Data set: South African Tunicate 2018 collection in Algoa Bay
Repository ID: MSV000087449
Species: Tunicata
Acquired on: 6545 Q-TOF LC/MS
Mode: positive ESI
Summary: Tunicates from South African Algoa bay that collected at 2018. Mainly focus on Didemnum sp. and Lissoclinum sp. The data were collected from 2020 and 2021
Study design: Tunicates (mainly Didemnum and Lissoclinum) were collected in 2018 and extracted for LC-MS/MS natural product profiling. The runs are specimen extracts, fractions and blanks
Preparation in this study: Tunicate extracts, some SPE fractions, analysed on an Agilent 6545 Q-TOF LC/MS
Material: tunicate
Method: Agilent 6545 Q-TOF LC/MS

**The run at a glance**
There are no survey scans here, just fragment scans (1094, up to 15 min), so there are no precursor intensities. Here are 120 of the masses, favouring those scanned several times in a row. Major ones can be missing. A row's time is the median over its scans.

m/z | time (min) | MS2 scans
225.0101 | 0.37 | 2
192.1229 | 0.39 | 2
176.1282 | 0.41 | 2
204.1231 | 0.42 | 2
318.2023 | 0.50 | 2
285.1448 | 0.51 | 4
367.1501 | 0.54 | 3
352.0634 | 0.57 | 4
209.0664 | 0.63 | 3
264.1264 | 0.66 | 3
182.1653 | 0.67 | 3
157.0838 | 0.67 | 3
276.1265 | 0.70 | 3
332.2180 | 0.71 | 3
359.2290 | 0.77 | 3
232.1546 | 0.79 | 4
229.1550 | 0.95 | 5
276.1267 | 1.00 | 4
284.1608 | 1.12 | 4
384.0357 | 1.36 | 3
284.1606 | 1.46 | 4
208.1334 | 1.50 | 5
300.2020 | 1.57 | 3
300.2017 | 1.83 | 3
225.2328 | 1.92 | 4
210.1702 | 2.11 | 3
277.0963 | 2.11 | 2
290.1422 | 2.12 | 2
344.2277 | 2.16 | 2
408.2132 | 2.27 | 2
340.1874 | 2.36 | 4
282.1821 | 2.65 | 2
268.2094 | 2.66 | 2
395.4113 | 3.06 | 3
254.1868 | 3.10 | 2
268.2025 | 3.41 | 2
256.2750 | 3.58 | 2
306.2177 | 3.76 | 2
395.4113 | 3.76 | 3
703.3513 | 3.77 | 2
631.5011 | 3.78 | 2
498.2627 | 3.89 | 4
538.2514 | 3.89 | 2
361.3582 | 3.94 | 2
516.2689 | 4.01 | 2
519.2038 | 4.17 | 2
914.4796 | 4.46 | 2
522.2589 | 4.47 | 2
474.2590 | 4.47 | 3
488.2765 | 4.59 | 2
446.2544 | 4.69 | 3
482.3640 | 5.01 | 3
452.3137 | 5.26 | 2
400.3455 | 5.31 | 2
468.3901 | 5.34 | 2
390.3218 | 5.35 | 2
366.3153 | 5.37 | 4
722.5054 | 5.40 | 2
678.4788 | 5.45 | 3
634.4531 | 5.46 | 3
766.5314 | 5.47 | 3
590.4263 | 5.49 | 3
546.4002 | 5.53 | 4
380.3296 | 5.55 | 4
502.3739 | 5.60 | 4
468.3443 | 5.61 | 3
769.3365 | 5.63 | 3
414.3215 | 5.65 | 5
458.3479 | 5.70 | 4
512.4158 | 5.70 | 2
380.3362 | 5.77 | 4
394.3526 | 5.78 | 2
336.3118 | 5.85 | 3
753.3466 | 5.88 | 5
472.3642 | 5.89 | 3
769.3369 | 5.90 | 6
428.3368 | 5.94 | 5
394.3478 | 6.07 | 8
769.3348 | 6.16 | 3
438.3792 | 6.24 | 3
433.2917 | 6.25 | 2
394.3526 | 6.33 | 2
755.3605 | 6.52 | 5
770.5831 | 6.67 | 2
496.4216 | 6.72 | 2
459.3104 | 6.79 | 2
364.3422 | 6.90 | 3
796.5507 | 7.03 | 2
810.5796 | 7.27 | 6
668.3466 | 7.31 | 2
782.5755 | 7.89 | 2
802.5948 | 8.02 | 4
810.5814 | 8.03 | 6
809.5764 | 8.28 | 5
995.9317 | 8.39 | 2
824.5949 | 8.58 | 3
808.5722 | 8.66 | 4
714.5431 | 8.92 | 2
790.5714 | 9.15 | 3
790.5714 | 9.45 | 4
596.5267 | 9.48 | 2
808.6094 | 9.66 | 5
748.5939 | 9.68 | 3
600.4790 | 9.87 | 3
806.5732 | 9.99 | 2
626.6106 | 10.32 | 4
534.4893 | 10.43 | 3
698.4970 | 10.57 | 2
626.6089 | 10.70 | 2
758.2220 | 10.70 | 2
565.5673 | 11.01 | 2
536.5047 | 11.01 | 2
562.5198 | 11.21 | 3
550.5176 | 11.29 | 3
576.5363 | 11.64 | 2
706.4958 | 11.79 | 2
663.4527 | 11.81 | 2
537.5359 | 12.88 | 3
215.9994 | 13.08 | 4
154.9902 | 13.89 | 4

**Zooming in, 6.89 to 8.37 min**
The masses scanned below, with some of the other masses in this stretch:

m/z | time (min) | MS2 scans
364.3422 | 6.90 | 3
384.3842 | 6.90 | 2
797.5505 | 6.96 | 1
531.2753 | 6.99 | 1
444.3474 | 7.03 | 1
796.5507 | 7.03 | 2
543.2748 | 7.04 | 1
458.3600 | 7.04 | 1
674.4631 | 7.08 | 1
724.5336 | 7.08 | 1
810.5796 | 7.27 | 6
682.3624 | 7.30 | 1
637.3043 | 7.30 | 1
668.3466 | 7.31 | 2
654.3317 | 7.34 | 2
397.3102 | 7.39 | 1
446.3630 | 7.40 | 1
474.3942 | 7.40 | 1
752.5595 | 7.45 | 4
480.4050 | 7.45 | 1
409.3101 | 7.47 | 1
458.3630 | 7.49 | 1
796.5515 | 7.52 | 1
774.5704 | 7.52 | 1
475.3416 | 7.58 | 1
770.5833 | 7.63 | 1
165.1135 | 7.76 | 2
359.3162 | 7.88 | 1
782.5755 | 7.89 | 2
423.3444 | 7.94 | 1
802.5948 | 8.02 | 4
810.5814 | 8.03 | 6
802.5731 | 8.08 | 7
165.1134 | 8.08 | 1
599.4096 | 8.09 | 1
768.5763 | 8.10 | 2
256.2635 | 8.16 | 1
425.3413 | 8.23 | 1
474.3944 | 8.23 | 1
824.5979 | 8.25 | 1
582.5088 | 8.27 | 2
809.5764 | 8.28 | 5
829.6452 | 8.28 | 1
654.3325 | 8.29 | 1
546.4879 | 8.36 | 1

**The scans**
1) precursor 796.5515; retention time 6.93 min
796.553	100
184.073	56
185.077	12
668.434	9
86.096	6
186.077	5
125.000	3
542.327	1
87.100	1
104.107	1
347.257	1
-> Likely formula C44H78NO9P ([M+H]+, ion C44H79NO9P+). Likely class: Glycerophospholipids.
Fragment ions: 86.096: C5H12N+ | 125.000: C2H6O4P+ | 184.073: C5H15NO4P+ | 796.553: C44H79NO9P+ (precursor)

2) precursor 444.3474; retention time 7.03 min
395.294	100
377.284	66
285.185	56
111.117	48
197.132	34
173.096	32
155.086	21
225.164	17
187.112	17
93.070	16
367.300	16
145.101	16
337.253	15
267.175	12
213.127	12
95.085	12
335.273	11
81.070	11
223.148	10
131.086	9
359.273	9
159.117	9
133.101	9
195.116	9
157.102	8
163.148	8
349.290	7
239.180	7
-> Ion formula probably C28H46NO3+.
Fragment ions: 81.070: C6H9+ | 93.070: C7H9+ | 95.085: C7H11+ | 111.117: C8H15+ | 131.086: C10H11+ | 133.101: C10H13+ | 145.101: C11H13+ | 155.086: C12H11+ | 157.102: C12H13+ | 159.117: C12H15+ | 163.148: C12H19+ | 173.096: C12H13O+ | 187.112: C13H15O+ | 195.116: C15H15+ | 197.132: C15H17+ | 213.127: C15H17O+ | 223.148: C17H19+ | 225.164: C17H21+ | 239.180: C18H23+ | 285.185: C19H25O2+ | 335.273: C25H35+ | 349.290: C26H37+ | 359.273: C27H35+ | 367.300: C26H39O+ (loss of C2H7NO2) | 377.284: C27H37O+ | 395.294: C27H39O2+

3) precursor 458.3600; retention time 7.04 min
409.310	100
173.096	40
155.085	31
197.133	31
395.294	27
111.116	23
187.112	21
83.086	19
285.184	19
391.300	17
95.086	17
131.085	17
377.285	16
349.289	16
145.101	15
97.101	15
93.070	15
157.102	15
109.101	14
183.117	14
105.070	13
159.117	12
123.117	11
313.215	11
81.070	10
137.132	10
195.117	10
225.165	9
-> Likely formula C29H44O3 ([M+NH4]+, ion C29H48NO3+).
Fragment ions: 81.070: C6H9+ | 83.086: C6H11+ | 93.070: C7H9+ | 95.086: C7H11+ | 97.101: C7H13+ | 105.070: C8H9+ | 109.101: C8H13+ | 111.116: C8H15+ | 123.117: C9H15+ | 131.085: C10H11+ | 137.132: C10H17+ | 145.101: C11H13+ | 155.085: C12H11+ | 157.102: C12H13+ | 159.117: C12H15+ | 173.096: C12H13O+ | 183.117: C14H15+ | 187.112: C13H15O+ | 195.117: C15H15+ | 197.133: C15H17+ | 225.165: C17H21+ | 285.184: C19H25O2+ | 313.215: C21H29O2+ | 349.289: C26H37+ | 377.285: C27H37O+ | 391.300: C28H39O+ | 395.294: C27H39O2+ | 409.310: C28H41O2+

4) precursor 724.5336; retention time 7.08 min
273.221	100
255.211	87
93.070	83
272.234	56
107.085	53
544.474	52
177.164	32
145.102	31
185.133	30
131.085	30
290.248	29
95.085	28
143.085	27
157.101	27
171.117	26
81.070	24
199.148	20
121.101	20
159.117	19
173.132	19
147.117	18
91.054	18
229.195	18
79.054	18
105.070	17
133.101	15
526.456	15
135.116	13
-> Ranked ion formulas (unconfirmed): C41H74NO9+ 0.29. Fragments with one fitting formula: 173.132 C13H17+, 171.117 C13H15+, 159.117 C12H15+, 157.101 C12H13+, 147.117 C11H15+, 145.102 C11H13+, 143.085 C11H11+, 133.101 C10H13+, 131.085 C10H11+, 121.101 C9H13+, 107.085 C8H11+, 105.070 C8H9+, 95.085 C7H11+, 93.070 C7H9+, 91.054 C7H7+, 81.070 C6H9+, 79.054 C6H7+.

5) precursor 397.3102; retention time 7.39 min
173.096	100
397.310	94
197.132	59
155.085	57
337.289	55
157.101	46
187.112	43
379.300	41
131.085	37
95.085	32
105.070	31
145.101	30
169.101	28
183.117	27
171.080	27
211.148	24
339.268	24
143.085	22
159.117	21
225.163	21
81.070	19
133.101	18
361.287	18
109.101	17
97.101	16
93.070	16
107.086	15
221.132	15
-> The ion is C27H41O2+.
Fragment ions: 81.070: C6H9+ | 93.070: C7H9+ | 95.085: C7H11+ | 97.101: C7H13+ | 105.070: C8H9+ | 107.086: C8H11+ | 109.101: C8H13+ | 131.085: C10H11+ | 133.101: C10H13+ | 143.085: C11H11+ | 145.101: C11H13+ | 155.085: C12H11+ | 157.101: C12H13+ | 159.117: C12H15+ | 169.101: C13H13+ | 171.080: C12H11O+ | 173.096: C12H13O+ | 183.117: C14H15+ | 187.112: C13H15O+ | 197.132: C15H17+ | 211.148: C16H19+ | 225.163: C17H21+ | 337.289: C25H37+ (loss of C2H4O2) | 339.268: C24H35O+ (loss of C3H6O) | 361.287: C27H37+ (loss of 2 H2O) | 379.300: C27H39O+ (loss of H2O) | 397.310: C27H41O2+ (precursor)

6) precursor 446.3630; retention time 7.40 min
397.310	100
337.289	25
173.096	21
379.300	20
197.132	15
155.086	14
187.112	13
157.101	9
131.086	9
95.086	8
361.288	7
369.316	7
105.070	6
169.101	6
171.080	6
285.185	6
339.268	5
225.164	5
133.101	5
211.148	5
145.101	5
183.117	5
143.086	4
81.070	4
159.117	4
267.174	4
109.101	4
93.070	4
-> Ion formula probably C28H48NO3+.
Fragment ions: 81.070: C6H9+ | 95.086: C7H11+ | 105.070: C8H9+ | 131.086: C10H11+ | 133.101: C10H13+ | 143.086: C11H11+ | 145.101: C11H13+ | 155.086: C12H11+ | 157.101: C12H13+ | 159.117: C12H15+ | 169.101: C13H13+ | 171.080: C12H11O+ | 173.096: C12H13O+ | 183.117: C14H15+ | 187.112: C13H15O+ | 197.132: C15H17+ | 211.148: C16H19+ | 225.164: C17H21+ | 337.289: C25H37+ | 361.288: C27H37+ | 369.316: C26H41O+ (loss of C2H7NO2) | 379.300: C27H39O+ | 397.310: C27H41O2+

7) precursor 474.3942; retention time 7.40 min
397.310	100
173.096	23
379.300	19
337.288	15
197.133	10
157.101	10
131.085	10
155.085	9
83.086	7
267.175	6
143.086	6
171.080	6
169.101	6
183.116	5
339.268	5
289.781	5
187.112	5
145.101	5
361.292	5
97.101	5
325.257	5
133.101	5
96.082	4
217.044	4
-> Ion formula probably C30H52NO3+.
Fragment ions: 83.086: C6H11+ | 96.082: C6H10N+ | 97.101: C7H13+ | 131.085: C10H11+ | 133.101: C10H13+ | 143.086: C11H11+ | 145.101: C11H13+ | 155.085: C12H11+ | 157.101: C12H13+ | 169.101: C13H13+ | 171.080: C12H11O+ | 173.096: C12H13O+ | 183.116: C14H15+ | 187.112: C13H15O+ | 197.133: C15H17+ | 379.300: C27H39O+ | 397.310: C27H41O2+

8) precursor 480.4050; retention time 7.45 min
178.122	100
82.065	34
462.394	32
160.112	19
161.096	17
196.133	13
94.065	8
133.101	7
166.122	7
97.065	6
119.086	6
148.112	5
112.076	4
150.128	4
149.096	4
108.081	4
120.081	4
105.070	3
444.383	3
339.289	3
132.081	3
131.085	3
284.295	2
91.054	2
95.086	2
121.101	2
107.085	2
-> The ion is C29H54NO4+.
Fragment ions: 82.065: C5H8N+ | 94.065: C6H8N+ | 97.065: C6H9O+ | 112.076: C6H10NO+ | 119.086: C9H11+ | 133.101: C10H13+ | 148.112: C10H14N+ | 150.128: C10H16N+ | 160.112: C11H14N+ | 161.096: C11H13O+ | 166.122: C10H16NO+ | 178.122: C11H16NO+ | 196.133: C11H18NO2+ | 462.394: C29H52NO3+ (loss of H2O)

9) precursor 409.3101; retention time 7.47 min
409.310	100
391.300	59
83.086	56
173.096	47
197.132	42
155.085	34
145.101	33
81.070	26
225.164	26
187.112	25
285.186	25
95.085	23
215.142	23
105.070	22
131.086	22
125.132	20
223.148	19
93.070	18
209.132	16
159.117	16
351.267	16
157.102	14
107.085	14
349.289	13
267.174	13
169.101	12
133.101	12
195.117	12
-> The ion is C28H41O2+.
Fragment ions: 81.070: C6H9+ | 83.086: C6H11+ | 93.070: C7H9+ | 95.085: C7H11+ | 105.070: C8H9+ | 107.085: C8H11+ | 125.132: C9H17+ | 131.086: C10H11+ | 133.101: C10H13+ | 145.101: C11H13+ | 155.085: C12H11+ | 157.102: C12H13+ | 159.117: C12H15+ | 169.101: C13H13+ | 173.096: C12H13O+ | 187.112: C13H15O+ | 195.117: C15H15+ | 197.132: C15H17+ | 209.132: C16H17+ | 215.142: C15H19O+ | 223.148: C17H19+ | 225.164: C17H21+ | 267.174: C19H23O+ | 285.186: C19H25O2+ | 349.289: C26H37+ (loss of C2H4O2) | 351.267: C25H35O+ (loss of C3H6O) | 391.300: C28H39O+ (loss of H2O) | 409.310: C28H41O2+ (precursor)

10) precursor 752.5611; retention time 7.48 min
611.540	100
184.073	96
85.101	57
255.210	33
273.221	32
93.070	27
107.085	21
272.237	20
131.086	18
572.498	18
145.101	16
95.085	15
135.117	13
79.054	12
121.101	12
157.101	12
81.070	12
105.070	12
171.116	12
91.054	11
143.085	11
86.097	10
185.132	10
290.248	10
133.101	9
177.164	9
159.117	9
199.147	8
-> Ion formula probably C43H79NO7P+.
Fragment ions: 79.054: C6H7+ | 81.070: C6H9+ | 85.101: C6H13+ | 86.097: C5H12N+ | 91.054: C7H7+ | 93.070: C7H9+ | 95.085: C7H11+ | 105.070: C8H9+ | 107.085: C8H11+ | 121.101: C9H13+ | 131.086: C10H11+ | 133.101: C10H13+ | 135.117: C10H15+ | 143.085: C11H11+ | 145.101: C11H13+ | 157.101: C12H13+ | 159.117: C12H15+ | 171.116: C13H15+ | 177.164: C13H21+ | 184.073: C5H15NO4P+ | 185.132: C14H17+ | 199.147: C15H19+ | 255.210: C19H27+ | 272.237: C19H30N+ | 273.221: C19H29O+ | 290.248: C19H32NO+ | 611.540: C41H71O3+

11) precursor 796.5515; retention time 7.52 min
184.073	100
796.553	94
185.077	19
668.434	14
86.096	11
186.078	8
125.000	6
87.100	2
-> Likely formula C44H78NO9P ([M+H]+, ion C44H79NO9P+).
Fragment ions: 86.096: C5H12N+ | 125.000: C2H6O4P+ | 184.073: C5H15NO4P+ | 796.553: C44H79NO9P+ (precursor)

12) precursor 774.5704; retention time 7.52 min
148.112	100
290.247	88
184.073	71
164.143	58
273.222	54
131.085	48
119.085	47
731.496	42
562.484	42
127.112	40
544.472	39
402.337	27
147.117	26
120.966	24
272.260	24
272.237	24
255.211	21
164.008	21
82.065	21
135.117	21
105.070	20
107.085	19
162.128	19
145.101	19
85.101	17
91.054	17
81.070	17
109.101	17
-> Fragments with one fitting formula: 164.143 C11H18N+, 162.128 C11H16N+, 148.112 C10H14N+, 147.117 C11H15+, 145.101 C11H13+, 135.117 C10H15+, 131.085 C10H11+, 119.085 C9H11+, 109.101 C8H13+, 107.085 C8H11+, 105.070 C8H9+, 91.054 C7H7+, 85.101 C6H13+, 82.065 C5H8N+, 81.070 C6H9+.

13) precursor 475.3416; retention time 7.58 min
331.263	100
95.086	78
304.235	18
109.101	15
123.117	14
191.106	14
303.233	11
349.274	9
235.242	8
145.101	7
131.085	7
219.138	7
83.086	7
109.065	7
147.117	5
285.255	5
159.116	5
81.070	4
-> The ion is C29H47O5+.
Fragment ions: 81.070: C6H9+ | 83.086: C6H11+ | 95.086: C7H11+ | 109.065: C7H9O+ | 109.101: C8H13+ | 123.117: C9H15+ | 131.085: C10H11+ | 145.101: C11H13+ | 147.117: C11H15+ | 159.116: C12H15+ | 191.106: C12H15O2+ | 219.138: C14H19O2+ | 235.242: C17H31+ | 303.233: C20H31O2+ | 331.263: C22H35O2+ | 349.274: C22H37O3+

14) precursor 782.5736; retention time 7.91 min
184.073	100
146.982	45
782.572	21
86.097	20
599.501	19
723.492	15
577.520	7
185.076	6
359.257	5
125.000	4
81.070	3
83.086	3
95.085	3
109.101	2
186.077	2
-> The ion is C42H82NNaO8P+. Likely class: Glycerophospholipids.
Fragment ions: 86.097: C5H12N+ | 146.982: C2H5NaO4P+ | 723.492: C39H73NaO8P+ (loss of C3H9N) | 782.572: C42H82NNaO8P+ (precursor)

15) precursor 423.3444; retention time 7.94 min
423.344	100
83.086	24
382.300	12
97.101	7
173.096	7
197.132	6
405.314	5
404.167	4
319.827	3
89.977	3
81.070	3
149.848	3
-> Fragments with one fitting formula: 97.101 C7H13+, 83.086 C6H11+, 81.070 C6H9+.

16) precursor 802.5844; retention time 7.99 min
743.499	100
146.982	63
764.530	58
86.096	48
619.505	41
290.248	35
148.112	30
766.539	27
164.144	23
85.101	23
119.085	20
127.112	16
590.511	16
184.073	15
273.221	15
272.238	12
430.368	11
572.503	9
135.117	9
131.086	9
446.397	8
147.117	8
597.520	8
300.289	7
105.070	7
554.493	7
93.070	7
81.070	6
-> Fragments with one fitting formula: 164.144 C11H18N+, 148.112 C10H14N+, 147.117 C11H15+, 135.117 C10H15+, 131.086 C10H11+, 119.085 C9H11+, 105.070 C8H9+, 93.070 C7H9+, 86.096 C5H12N+, 85.101 C6H13+, 81.070 C6H9+.

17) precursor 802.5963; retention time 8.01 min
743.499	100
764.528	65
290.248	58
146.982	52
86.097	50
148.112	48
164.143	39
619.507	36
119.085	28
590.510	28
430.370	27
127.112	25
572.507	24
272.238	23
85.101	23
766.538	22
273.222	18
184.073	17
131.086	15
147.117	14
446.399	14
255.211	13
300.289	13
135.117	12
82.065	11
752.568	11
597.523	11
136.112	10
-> Fragments with one fitting formula: 164.143 C11H18N+, 148.112 C10H14N+, 147.117 C11H15+, 136.112 C9H14N+, 135.117 C10H15+, 131.086 C10H11+, 119.085 C9H11+, 86.097 C5H12N+, 85.101 C6H13+, 82.065 C5H8N+.

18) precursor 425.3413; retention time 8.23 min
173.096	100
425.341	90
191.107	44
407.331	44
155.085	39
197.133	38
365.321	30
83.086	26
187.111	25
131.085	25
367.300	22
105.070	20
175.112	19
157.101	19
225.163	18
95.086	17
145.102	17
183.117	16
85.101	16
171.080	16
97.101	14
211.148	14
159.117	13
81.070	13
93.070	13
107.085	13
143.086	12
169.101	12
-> The ion is C29H45O2+.
Fragment ions: 81.070: C6H9+ | 83.086: C6H11+ | 85.101: C6H13+ | 93.070: C7H9+ | 95.086: C7H11+ | 97.101: C7H13+ | 105.070: C8H9+ | 107.085: C8H11+ | 131.085: C10H11+ | 143.086: C11H11+ | 145.102: C11H13+ | 155.085: C12H11+ | 157.101: C12H13+ | 159.117: C12H15+ | 169.101: C13H13+ | 171.080: C12H11O+ | 173.096: C12H13O+ | 175.112: C12H15O+ | 183.117: C14H15+ | 187.111: C13H15O+ | 191.107: C12H15O2+ | 197.133: C15H17+ | 211.148: C16H19+ | 225.163: C17H21+ | 365.321: C27H41+ (loss of C2H4O2) | 367.300: C26H39O+ (loss of C3H6O) | 407.331: C29H43O+ (loss of H2O) | 425.341: C29H45O2+ (precursor)

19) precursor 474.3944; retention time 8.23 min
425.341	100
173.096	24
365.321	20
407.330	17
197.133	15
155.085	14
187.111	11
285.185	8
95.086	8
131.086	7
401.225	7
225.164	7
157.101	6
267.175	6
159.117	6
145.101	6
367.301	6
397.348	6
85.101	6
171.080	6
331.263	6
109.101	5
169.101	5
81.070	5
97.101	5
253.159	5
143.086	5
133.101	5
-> Ion formula probably C30H52NO3+.
Fragment ions: 81.070: C6H9+ | 85.101: C6H13+ | 95.086: C7H11+ | 97.101: C7H13+ | 109.101: C8H13+ | 131.086: C10H11+ | 133.101: C10H13+ | 143.086: C11H11+ | 145.101: C11H13+ | 155.085: C12H11+ | 157.101: C12H13+ | 159.117: C12H15+ | 169.101: C13H13+ | 171.080: C12H11O+ | 173.096: C12H13O+ | 187.111: C13H15O+ | 197.133: C15H17+ | 225.164: C17H21+ | 253.159: C18H21O+ | 331.263: C22H35O2+ | 365.321: C27H41+ | 397.348: C28H45O+ (loss of C2H7NO2) | 407.330: C29H43O+ | 425.341: C29H45O2+

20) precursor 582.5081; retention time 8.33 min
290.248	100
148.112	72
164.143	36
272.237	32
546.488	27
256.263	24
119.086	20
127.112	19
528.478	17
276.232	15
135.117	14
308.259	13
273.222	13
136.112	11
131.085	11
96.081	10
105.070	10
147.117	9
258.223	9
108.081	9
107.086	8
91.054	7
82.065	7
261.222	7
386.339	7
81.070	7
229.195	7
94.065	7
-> Tentatively the lipid Cer 35:2;O4 (C35H67NO5, [M+H]+).
Fragment ions: 81.070: C6H9+ | 82.065: C5H8N+ | 91.054: C7H7+ | 94.065: C6H8N+ | 96.081: C6H10N+ | 105.070: C8H9+ | 107.086: C8H11+ | 108.081: C7H10N+ | 119.086: C9H11+ | 127.112: C8H15O+ | 131.085: C10H11+ | 135.117: C10H15+ | 136.112: C9H14N+ | 147.117: C11H15+ | 148.112: C10H14N+ | 164.143: C11H18N+ | 229.195: C17H25+ | 256.263: C16H34NO+ | 258.223: C18H28N+ | 261.222: C18H29O+ | 272.237: C19H30N+ | 273.222: C19H29O+ | 276.232: C18H30NO+ | 290.248: C19H32NO+ | 308.259: C19H34NO2+ | 528.478: C35H62NO2+ (loss of 3 H2O) | 546.488: C35H64NO3+ (loss of 2 H2O)

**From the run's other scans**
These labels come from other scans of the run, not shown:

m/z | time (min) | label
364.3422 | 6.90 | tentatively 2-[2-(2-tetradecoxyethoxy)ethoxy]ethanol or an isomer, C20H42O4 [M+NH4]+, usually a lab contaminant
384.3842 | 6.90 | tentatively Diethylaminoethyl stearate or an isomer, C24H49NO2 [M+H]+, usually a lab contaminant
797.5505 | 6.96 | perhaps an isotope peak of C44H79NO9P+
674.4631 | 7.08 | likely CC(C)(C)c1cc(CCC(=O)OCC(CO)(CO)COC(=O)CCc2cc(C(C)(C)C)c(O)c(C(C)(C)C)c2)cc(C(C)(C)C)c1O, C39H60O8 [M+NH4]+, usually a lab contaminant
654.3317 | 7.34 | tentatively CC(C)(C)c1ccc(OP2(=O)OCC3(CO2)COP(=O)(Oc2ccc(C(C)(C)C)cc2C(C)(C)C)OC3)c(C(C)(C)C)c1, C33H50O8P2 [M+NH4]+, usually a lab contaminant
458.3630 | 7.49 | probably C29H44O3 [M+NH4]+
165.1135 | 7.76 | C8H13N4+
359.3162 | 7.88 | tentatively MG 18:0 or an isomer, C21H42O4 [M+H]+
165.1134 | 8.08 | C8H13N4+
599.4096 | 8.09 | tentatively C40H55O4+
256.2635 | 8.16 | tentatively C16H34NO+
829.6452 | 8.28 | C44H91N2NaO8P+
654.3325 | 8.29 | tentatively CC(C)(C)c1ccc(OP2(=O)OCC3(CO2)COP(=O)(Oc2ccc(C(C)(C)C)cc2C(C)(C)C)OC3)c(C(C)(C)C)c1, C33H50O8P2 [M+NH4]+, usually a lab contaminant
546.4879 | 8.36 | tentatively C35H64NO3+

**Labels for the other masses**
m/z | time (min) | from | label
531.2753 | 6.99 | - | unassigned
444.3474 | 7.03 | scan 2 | tentatively C28H46NO3+
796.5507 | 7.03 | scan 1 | probably C44H78NO9P [M+H]+
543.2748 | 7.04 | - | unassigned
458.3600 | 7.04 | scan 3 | probably C29H44O3 [M+NH4]+
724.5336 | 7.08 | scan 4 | unassigned
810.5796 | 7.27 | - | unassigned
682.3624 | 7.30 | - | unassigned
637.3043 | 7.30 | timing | probably [M+H]+ of the molecule that gives 654.3317 (C33H50O8P2), usually a lab contaminant
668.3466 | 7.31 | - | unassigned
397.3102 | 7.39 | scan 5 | C27H41O2+
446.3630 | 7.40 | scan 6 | tentatively C28H48NO3+
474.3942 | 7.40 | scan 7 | tentatively C30H52NO3+
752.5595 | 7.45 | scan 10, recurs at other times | tentatively C43H79NO7P+ (perhaps background, or a peak's tail)
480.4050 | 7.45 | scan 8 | C29H54NO4+
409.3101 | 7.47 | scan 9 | C28H41O2+
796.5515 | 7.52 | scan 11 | probably C44H78NO9P [M+H]+
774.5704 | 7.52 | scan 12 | unassigned
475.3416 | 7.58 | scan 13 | C29H47O5+
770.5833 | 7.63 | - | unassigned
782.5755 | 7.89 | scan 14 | C42H82NNaO8P+
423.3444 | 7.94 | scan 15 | unassigned
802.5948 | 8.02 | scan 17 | unassigned
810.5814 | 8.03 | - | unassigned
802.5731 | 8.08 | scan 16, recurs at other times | unassigned (perhaps background, or a peak's tail)
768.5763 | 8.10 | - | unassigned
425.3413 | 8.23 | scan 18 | C29H45O2+
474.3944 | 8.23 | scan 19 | tentatively C30H52NO3+
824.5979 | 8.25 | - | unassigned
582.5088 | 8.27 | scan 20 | tentatively Cer 35:2;O4, C35H67NO5 [M+H]+
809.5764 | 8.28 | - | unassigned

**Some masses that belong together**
- At 7.34 min, 2 masses probably come from one molecule, tentatively CC(C)(C)c1ccc(OP2(=O)OCC3(CO2)COP(=O)(Oc2ccc(C(C)(C)C)cc2C(C)(C)C)OC3)c(C(C)(C)C)c1 (C33H50O8P2), usually a lab contaminant: 654.3317 [M+NH4]+ and 637.3043 [M+H]+.